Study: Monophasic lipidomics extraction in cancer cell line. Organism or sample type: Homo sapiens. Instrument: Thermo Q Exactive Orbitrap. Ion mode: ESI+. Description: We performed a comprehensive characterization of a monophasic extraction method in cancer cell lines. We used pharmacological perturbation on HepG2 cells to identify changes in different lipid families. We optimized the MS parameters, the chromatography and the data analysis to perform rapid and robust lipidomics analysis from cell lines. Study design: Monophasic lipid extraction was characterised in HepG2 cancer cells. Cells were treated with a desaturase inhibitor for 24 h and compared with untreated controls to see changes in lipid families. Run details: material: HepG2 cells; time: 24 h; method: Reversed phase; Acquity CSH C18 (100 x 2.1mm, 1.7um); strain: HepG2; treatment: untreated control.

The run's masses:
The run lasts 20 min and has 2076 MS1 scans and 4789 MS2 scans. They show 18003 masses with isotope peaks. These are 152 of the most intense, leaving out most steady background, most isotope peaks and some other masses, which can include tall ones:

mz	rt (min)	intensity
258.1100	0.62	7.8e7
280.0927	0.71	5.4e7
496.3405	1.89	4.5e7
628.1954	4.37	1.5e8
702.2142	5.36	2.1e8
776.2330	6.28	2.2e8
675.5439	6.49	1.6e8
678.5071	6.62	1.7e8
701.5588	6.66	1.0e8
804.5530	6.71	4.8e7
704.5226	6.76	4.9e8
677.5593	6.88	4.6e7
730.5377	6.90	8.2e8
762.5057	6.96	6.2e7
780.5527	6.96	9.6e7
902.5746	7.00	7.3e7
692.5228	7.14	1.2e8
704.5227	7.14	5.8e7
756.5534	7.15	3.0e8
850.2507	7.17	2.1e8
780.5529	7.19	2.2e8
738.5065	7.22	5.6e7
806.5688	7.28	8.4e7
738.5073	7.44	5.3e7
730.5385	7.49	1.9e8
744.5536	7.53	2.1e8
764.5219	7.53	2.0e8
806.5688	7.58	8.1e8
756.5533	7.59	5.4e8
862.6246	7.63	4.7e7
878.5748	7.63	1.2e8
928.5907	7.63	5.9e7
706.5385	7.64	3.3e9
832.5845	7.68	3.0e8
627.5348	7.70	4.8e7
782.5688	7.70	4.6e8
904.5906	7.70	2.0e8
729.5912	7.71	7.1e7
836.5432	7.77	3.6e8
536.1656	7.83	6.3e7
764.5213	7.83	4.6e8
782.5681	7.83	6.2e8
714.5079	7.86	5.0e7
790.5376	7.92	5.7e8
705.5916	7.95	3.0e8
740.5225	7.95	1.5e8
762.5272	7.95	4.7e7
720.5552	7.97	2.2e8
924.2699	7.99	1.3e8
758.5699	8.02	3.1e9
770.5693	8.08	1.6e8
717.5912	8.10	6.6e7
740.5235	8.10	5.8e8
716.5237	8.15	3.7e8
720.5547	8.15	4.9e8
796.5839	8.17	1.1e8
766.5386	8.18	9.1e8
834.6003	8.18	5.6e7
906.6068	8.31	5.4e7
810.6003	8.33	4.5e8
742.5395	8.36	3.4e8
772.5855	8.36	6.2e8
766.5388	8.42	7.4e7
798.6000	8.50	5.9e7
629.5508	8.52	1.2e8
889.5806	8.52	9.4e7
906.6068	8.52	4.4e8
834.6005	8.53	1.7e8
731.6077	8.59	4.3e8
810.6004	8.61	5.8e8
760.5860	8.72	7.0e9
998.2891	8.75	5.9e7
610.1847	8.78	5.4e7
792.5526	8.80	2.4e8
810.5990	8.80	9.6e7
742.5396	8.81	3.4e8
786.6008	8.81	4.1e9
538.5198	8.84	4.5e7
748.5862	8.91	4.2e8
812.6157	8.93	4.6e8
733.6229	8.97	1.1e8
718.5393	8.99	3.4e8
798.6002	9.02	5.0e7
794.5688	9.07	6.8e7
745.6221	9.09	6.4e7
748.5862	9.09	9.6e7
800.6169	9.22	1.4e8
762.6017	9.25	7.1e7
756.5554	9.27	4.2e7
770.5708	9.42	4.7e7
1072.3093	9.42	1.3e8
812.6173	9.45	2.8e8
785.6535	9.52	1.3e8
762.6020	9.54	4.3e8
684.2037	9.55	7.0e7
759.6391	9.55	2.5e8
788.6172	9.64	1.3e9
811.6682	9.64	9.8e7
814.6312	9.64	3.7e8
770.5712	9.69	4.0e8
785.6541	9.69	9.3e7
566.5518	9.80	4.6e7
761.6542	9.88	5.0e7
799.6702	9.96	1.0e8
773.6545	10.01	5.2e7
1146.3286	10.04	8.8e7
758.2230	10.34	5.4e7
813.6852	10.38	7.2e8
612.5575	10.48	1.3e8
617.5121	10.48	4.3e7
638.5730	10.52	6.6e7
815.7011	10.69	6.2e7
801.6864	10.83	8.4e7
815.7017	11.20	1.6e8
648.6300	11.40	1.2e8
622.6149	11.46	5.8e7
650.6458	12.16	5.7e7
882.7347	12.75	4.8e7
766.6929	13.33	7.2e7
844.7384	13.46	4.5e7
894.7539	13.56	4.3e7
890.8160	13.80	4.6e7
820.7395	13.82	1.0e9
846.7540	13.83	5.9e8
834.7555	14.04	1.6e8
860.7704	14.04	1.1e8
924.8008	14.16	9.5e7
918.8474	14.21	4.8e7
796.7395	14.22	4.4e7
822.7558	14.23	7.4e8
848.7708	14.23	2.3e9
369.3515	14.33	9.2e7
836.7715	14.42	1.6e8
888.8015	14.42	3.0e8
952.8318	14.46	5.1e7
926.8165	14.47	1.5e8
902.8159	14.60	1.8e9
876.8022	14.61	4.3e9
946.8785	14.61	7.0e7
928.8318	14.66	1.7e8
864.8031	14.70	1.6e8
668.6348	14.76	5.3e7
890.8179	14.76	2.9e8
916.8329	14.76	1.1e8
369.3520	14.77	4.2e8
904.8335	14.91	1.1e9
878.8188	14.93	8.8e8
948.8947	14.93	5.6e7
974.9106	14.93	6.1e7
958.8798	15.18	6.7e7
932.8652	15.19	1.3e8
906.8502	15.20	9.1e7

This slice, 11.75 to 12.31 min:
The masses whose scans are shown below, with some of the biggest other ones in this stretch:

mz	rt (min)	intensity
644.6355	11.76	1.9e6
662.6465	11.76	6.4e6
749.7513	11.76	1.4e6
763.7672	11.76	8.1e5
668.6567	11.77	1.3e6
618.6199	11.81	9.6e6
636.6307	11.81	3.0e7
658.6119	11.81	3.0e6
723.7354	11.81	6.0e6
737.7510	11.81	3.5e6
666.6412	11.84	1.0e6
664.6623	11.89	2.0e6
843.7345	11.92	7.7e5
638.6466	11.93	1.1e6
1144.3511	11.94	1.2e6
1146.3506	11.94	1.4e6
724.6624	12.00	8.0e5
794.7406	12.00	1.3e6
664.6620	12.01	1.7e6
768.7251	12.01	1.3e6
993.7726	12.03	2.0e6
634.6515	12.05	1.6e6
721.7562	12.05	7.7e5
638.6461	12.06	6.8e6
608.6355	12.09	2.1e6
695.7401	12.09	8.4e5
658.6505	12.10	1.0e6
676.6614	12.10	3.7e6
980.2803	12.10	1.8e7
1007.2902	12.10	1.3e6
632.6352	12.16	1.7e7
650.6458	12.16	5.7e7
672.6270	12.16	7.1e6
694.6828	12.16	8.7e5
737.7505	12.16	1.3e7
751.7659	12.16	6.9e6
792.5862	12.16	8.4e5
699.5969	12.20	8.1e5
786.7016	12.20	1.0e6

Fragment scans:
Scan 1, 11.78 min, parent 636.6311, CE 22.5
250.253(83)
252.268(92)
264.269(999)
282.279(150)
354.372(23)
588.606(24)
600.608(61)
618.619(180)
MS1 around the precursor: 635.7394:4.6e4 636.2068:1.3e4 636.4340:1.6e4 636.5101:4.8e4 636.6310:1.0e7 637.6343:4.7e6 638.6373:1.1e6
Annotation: Level 3: Cer 18:1;O2/23:0 | C41H81NO3 | [M+H]+.
Assigned peaks:
  250.253 C17H32N+
  252.268 C17H34N+
  264.269 C18H34N+
  282.279 C18H36NO+
  600.608 C41H78NO+ (loss of 2 H2O)
  618.619 C41H80NO2+ (loss of H2O)

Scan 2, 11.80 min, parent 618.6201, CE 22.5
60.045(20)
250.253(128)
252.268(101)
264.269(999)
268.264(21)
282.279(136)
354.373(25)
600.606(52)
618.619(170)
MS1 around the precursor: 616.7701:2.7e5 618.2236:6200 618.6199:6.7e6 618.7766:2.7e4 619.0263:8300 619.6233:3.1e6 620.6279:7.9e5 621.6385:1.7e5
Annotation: Appears at about the same time as scan 1, and together they fit one molecule, C41H81NO3, as [M+H]+ there and [M+H-H2O]+ here. That would make the ion C41H80NO2+.
Assigned peaks:
  250.253 C17H32N+
  252.268 C17H34N+
  264.269 C18H34N+
  282.279 C18H36NO+
  600.606 C41H78NO+ (loss of H2O)
  618.619 precursor

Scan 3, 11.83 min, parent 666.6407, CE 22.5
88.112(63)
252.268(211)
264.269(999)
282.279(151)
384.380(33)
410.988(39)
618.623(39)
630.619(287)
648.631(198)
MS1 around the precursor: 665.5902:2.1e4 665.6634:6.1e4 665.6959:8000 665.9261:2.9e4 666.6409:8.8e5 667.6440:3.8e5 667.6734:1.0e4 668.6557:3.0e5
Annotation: Level 3: C42H83NO4 | [M+H]+ | Cer 42:1;O3 or isomer. Compound class: ceramide.
Assigned peaks:
  252.268 C17H34N+
  264.269 C18H34N+
  282.279 C18H36NO+
  630.619 C42H80NO2+ (loss of 2 H2O)
  648.631 C42H82NO3+ (loss of H2O)

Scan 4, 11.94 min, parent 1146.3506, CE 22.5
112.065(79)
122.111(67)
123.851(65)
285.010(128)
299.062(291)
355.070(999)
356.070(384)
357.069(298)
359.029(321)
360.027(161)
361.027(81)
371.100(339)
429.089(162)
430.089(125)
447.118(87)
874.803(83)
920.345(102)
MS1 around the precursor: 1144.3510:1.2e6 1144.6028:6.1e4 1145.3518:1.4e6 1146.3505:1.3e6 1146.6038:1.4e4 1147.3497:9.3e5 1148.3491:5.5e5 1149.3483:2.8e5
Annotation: Likely siloxane background ion. (p = 0.95)

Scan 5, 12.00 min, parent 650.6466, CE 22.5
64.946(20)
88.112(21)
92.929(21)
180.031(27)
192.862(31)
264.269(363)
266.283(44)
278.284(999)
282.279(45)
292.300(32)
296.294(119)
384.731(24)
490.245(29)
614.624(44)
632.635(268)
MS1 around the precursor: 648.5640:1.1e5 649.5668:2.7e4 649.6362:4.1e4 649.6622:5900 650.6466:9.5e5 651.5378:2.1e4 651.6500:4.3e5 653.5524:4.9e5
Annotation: Cer 42:1;O2, C42H83NO3, [M+H]+; ceramide by its class-specific fragments.
Assigned peaks:
  264.269 C18H34N+
  266.283 C18H36N+
  278.284 C19H36N+
  282.279 C18H36NO+
  296.294 C19H38NO+
  614.624 C42H80NO+ (loss of 2 H2O)
  632.635 C42H82NO2+ (loss of H2O)

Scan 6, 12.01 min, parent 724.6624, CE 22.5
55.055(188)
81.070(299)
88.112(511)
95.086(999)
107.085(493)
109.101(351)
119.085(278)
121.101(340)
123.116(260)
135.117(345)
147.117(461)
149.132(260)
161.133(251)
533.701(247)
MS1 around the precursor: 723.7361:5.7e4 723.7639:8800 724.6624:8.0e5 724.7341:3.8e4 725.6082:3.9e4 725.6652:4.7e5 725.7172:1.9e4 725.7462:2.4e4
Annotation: Tentative formulas, best first: C48H86NO3+, score 0.89. Assuming C48H86NO3+: fragments: 161.133 C12H17+, 149.132 C11H17+, 147.117 C11H15+, 135.117 C10H15+, 123.116 C9H15+, 121.101 C9H13+, 119.085 C9H11+, 109.101 C8H13+, 107.085 C8H11+, 95.086 C7H11+, 81.070 C6H9+, 55.055 C4H7+. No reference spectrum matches.

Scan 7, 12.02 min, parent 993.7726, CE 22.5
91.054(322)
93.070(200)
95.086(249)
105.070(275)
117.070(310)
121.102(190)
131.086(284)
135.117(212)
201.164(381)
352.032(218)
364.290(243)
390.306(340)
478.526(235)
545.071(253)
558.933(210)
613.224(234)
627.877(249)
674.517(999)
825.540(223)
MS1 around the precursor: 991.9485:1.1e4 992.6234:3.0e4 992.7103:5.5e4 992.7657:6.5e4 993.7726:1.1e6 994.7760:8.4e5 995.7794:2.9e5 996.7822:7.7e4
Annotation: Small ions: 135.117 C10H15+, 131.086 C10H11+, 121.102 C9H13+, 117.070 C9H9+, 105.070 C8H9+, 95.086 C7H11+, 93.070 C7H9+, 91.054 C7H7+. Commonly read as 91.054 (benzyl or tropylium), though other structures fit. No formula scored well. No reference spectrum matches.

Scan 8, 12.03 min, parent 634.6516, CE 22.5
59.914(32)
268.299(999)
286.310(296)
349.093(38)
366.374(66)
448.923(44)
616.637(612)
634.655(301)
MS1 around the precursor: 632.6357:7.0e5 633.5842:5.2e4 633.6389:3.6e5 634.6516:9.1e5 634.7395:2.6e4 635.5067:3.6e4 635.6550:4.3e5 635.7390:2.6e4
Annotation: Ion formula C42H84NO2+; adduct and structure open. (p = 1.00).
Assigned peaks:
  268.299 C18H38N+
  286.310 C18H40NO+
  366.374 C24H48NO+
  616.637 C42H82NO+ (loss of H2O)
  634.655 precursor

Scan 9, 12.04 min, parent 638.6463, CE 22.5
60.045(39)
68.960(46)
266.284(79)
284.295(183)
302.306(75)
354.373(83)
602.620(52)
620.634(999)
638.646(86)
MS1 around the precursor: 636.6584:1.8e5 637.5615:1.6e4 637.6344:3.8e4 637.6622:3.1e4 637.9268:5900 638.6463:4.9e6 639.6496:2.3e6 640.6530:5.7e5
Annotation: Probably Cer 41:0;O2, C41H83NO3, as [M+H]+. (p = 0.82).
Assigned peaks:
  266.284 C18H36N+
  284.295 C18H38NO+
  302.306 C18H40NO2+
  354.373 C23H48NO+
  620.634 C41H82NO2+ (loss of H2O)
  638.646 precursor

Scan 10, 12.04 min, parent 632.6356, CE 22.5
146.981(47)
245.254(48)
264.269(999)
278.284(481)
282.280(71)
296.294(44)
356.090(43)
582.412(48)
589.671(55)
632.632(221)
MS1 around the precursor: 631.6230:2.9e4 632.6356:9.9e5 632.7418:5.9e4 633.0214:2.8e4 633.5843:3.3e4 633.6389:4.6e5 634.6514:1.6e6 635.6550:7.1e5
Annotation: Appears at about the same time as scan 5, and together they fit one molecule, C42H83NO3, as [M+H]+ there and [M+H-H2O]+ here. The ion is then C42H82NO2+.
Assigned peaks:
  264.269 C18H34N+
  278.284 C19H36N+
  282.280 C18H36NO+
  296.294 C19H38NO+
  632.632 precursor

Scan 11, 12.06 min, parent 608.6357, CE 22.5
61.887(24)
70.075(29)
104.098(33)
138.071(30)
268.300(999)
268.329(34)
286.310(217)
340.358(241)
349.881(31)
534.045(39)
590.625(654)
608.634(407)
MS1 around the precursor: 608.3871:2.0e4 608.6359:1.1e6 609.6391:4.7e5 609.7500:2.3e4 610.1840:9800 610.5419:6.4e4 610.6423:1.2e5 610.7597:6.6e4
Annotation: Likely formula C40H81NO2 ([M+H]+, ion C40H82NO2+). (p = 0.99). Likely class: Fatty Acyls.
Assigned peaks:
  268.300 C18H38N+
  286.310 C18H40NO+
  340.358 C22H46NO+
  590.625 C40H80NO+ (loss of H2O)
  608.634 precursor

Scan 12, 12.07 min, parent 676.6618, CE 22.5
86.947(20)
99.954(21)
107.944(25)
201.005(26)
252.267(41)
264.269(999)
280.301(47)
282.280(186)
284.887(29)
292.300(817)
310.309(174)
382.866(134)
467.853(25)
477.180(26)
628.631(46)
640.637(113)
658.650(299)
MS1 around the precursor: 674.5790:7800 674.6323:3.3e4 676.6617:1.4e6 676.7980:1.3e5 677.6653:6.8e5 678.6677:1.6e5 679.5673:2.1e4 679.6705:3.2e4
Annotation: Cer 44:2;O2, C44H85NO3, [M+H]+; ceramide by its class-specific fragments.
Assigned peaks:
  264.269 C18H34N+
  280.301 C19H38N+
  282.280 C18H36NO+
  292.300 C20H38N+
  310.309 C20H40NO+
  640.637 C44H82NO+ (loss of 2 H2O)
  658.650 C44H84NO2+ (loss of H2O)

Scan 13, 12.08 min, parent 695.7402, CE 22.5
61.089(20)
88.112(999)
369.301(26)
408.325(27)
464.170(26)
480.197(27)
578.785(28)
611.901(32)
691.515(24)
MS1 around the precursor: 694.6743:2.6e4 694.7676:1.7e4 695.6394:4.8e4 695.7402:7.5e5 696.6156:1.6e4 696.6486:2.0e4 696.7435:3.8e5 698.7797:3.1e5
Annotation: Small ions: 88.112 C5H14N+. Tentative formulas, best first: C45H95N2O2+, score 0.26. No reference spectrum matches.

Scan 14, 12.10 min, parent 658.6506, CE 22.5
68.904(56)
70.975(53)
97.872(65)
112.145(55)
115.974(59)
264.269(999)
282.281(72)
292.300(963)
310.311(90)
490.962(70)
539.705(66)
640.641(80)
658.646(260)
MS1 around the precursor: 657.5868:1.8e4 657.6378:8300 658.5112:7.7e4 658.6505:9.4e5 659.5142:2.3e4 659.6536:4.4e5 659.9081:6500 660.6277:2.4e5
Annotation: Elutes with scan 12, and the two masses fit one molecule, C44H85NO3, as [M+H]+ there and [M+H-H2O]+ here. The ion is then C44H84NO2+.
Assigned peaks:
  264.269 C18H34N+
  282.281 C18H36NO+
  292.300 C20H38N+
  310.311 C20H40NO+
  640.641 C44H82NO+ (loss of H2O)
  658.646 precursor

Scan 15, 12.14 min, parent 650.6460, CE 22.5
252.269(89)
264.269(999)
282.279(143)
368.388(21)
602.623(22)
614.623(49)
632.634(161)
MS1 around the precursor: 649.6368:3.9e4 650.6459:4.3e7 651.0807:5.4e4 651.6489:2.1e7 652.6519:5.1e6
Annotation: Lipid: Cer 18:1;O2/24:0 (C42H83NO3, [M+H]+).
Assigned peaks:
  252.269 C17H34N+
  264.269 C18H34N+
  282.279 C18H36NO+
  614.623 C42H80NO+ (loss of 2 H2O)
  632.634 C42H82NO2+ (loss of H2O)

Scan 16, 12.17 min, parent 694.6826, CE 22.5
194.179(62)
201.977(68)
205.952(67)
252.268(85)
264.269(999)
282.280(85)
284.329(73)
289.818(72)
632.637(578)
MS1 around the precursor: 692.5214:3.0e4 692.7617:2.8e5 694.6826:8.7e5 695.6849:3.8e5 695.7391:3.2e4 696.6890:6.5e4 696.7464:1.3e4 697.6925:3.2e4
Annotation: Tentative formulas, best first: C43H88N3O3+, score 0.75. Top candidate: [M+H]+ of C43H87N3O3. Assuming C43H88N3O3+: peaks explained: 632.637 C42H82NO2+, 282.280 C18H36NO+, 264.269 C18H34N+, 252.268 C17H34N+. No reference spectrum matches.

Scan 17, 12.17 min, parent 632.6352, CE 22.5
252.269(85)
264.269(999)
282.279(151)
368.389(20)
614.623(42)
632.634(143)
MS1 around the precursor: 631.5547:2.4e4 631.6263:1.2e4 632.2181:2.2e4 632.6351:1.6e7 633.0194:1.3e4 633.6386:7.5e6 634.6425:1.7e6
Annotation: Appears at about the same time as scan 5, and together they fit one molecule, C42H83NO3, as [M+H]+ there and [M+H-H2O]+ here. The ion is then C42H82NO2+.
Assigned peaks:
  252.269 C17H34N+
  264.269 C18H34N+
  282.279 C18H36NO+
  614.623 C42H80NO+ (loss of H2O)
  632.634 precursor

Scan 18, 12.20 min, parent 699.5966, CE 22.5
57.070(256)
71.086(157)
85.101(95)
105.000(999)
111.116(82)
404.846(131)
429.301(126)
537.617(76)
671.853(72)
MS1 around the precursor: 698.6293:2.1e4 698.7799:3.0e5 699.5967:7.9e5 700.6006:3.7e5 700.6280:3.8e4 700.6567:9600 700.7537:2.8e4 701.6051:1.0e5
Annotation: Best ion formula, uncertain: C42H83O5S+. (p = 0.59).
Structure candidates for C42H82O5S [M+H]+, most likely first:
  octadecyl 3-(3-octadecoxy-3-oxopropyl)sulfinylpropanoate, CCCCCCCCCCCCCCCCCCOC(=O)CCS(=O)CCC(=O)OCCCCCCCCCCCCCCCCCC, p=0.13
  CCCCCCCCCCCCCCCCCCOC(=O)CCSCCC(=O)OCCCCCCCCCCCCCCCCCCO (in silico), p=0.04
  CC(C)CCCCCCCCCCCCCCCOC(=O)CC[S+]([O-])CCC(=O)OCCCCCCCCCCCCCCCC(C)C (in silico), p=0.04
  other, p=0.79
Assigned peaks:
  57.070 C4H9+
  71.086 C5H11+
  85.101 C6H13+
  105.000 C3H5O2S+
  111.116 C8H15+
  429.301 C24H45O4S+

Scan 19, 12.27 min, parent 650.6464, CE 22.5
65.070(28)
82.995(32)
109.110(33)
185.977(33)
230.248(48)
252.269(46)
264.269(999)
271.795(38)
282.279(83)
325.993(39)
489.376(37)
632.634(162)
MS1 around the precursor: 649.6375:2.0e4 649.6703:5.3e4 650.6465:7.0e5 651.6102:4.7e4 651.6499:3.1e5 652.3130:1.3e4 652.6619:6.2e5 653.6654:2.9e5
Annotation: Cer 18:1;O2/24:0, C42H83NO3, [M+H]+; ceramide by its class-specific fragments. Double-bond positions are not determined.
Assigned peaks:
  230.248 C14H32NO+
  252.269 C17H34N+
  264.269 C18H34N+
  282.279 C18H36NO+
  632.634 C42H82NO2+ (loss of H2O)

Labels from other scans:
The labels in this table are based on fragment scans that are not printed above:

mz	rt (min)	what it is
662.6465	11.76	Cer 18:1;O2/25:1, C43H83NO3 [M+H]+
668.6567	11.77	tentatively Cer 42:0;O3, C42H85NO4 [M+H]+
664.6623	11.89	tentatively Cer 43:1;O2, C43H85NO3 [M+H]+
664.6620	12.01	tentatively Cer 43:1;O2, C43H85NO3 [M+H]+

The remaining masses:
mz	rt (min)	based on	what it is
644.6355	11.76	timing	probably [M+H-H2O]+ of the molecule that gives 662.6465 (Cer 18:1;O2/25:1)
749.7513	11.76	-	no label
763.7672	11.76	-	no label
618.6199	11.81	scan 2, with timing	probably [M+H-H2O]+ of the molecule that gives 636.6307 (Cer 18:1;O2/23:0)
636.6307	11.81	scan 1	Cer 18:1;O2/23:0, C41H81NO3 [M+H]+
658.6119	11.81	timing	probably [M+Na]+ of the molecule that gives 636.6307 (Cer 18:1;O2/23:0)
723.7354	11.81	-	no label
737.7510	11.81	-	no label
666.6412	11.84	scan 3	tentatively Cer 42:1;O3 or an isomer, C42H83NO4 [M+H]+
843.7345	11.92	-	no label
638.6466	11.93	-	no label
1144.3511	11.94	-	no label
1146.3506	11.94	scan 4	probably a siloxane background ion
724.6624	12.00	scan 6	no label
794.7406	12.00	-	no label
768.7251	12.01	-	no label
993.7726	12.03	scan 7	no label
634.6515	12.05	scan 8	C42H84NO2+
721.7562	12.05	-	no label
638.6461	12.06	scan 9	likely Cer 41:0;O2, C41H83NO3 [M+H]+
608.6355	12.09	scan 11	probably C40H81NO2 [M+H]+
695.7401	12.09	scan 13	no label
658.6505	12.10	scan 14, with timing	probably [M+H-H2O]+ of the molecule that gives 676.6614 (Cer 44:2;O2)
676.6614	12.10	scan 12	Cer 44:2;O2, C44H85NO3 [M+H]+
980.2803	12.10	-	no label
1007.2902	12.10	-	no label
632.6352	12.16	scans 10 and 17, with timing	probably [M+H-H2O]+ of the molecule that gives 650.6458 (Cer 42:1;O2)
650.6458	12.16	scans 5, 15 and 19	Cer 42:1;O2, C42H83NO3 [M+H]+
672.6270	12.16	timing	probably [M+Na]+ of the molecule that gives 650.6458 (Cer 42:1;O2)
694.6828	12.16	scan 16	no label
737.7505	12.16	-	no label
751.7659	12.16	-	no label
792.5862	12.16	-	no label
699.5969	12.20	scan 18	tentatively C42H83O5S+
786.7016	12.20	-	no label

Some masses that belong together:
- At 11.76 min, 2 masses probably come from one molecule, Cer 18:1;O2/25:1 (C43H83NO3): 662.6465 [M+H]+ and 644.6355 [M+H-H2O]+.
- At 11.81 min, 3 masses probably come from one molecule, Cer 18:1;O2/23:0 (C41H81NO3): 636.6307 [M+H]+, 658.6119 [M+Na]+ and 618.6199 [M+H-H2O]+.
- At 12.10 min, 2 masses probably come from one molecule, Cer 44:2;O2 (C44H85NO3): 676.6614 [M+H]+ and 658.6505 [M+H-H2O]+.
- At 12.16 min, 3 masses probably come from one molecule, Cer 42:1;O2 (C42H83NO3): 650.6458 [M+H]+, 672.6270 [M+Na]+ and 632.6352 [M+H-H2O]+.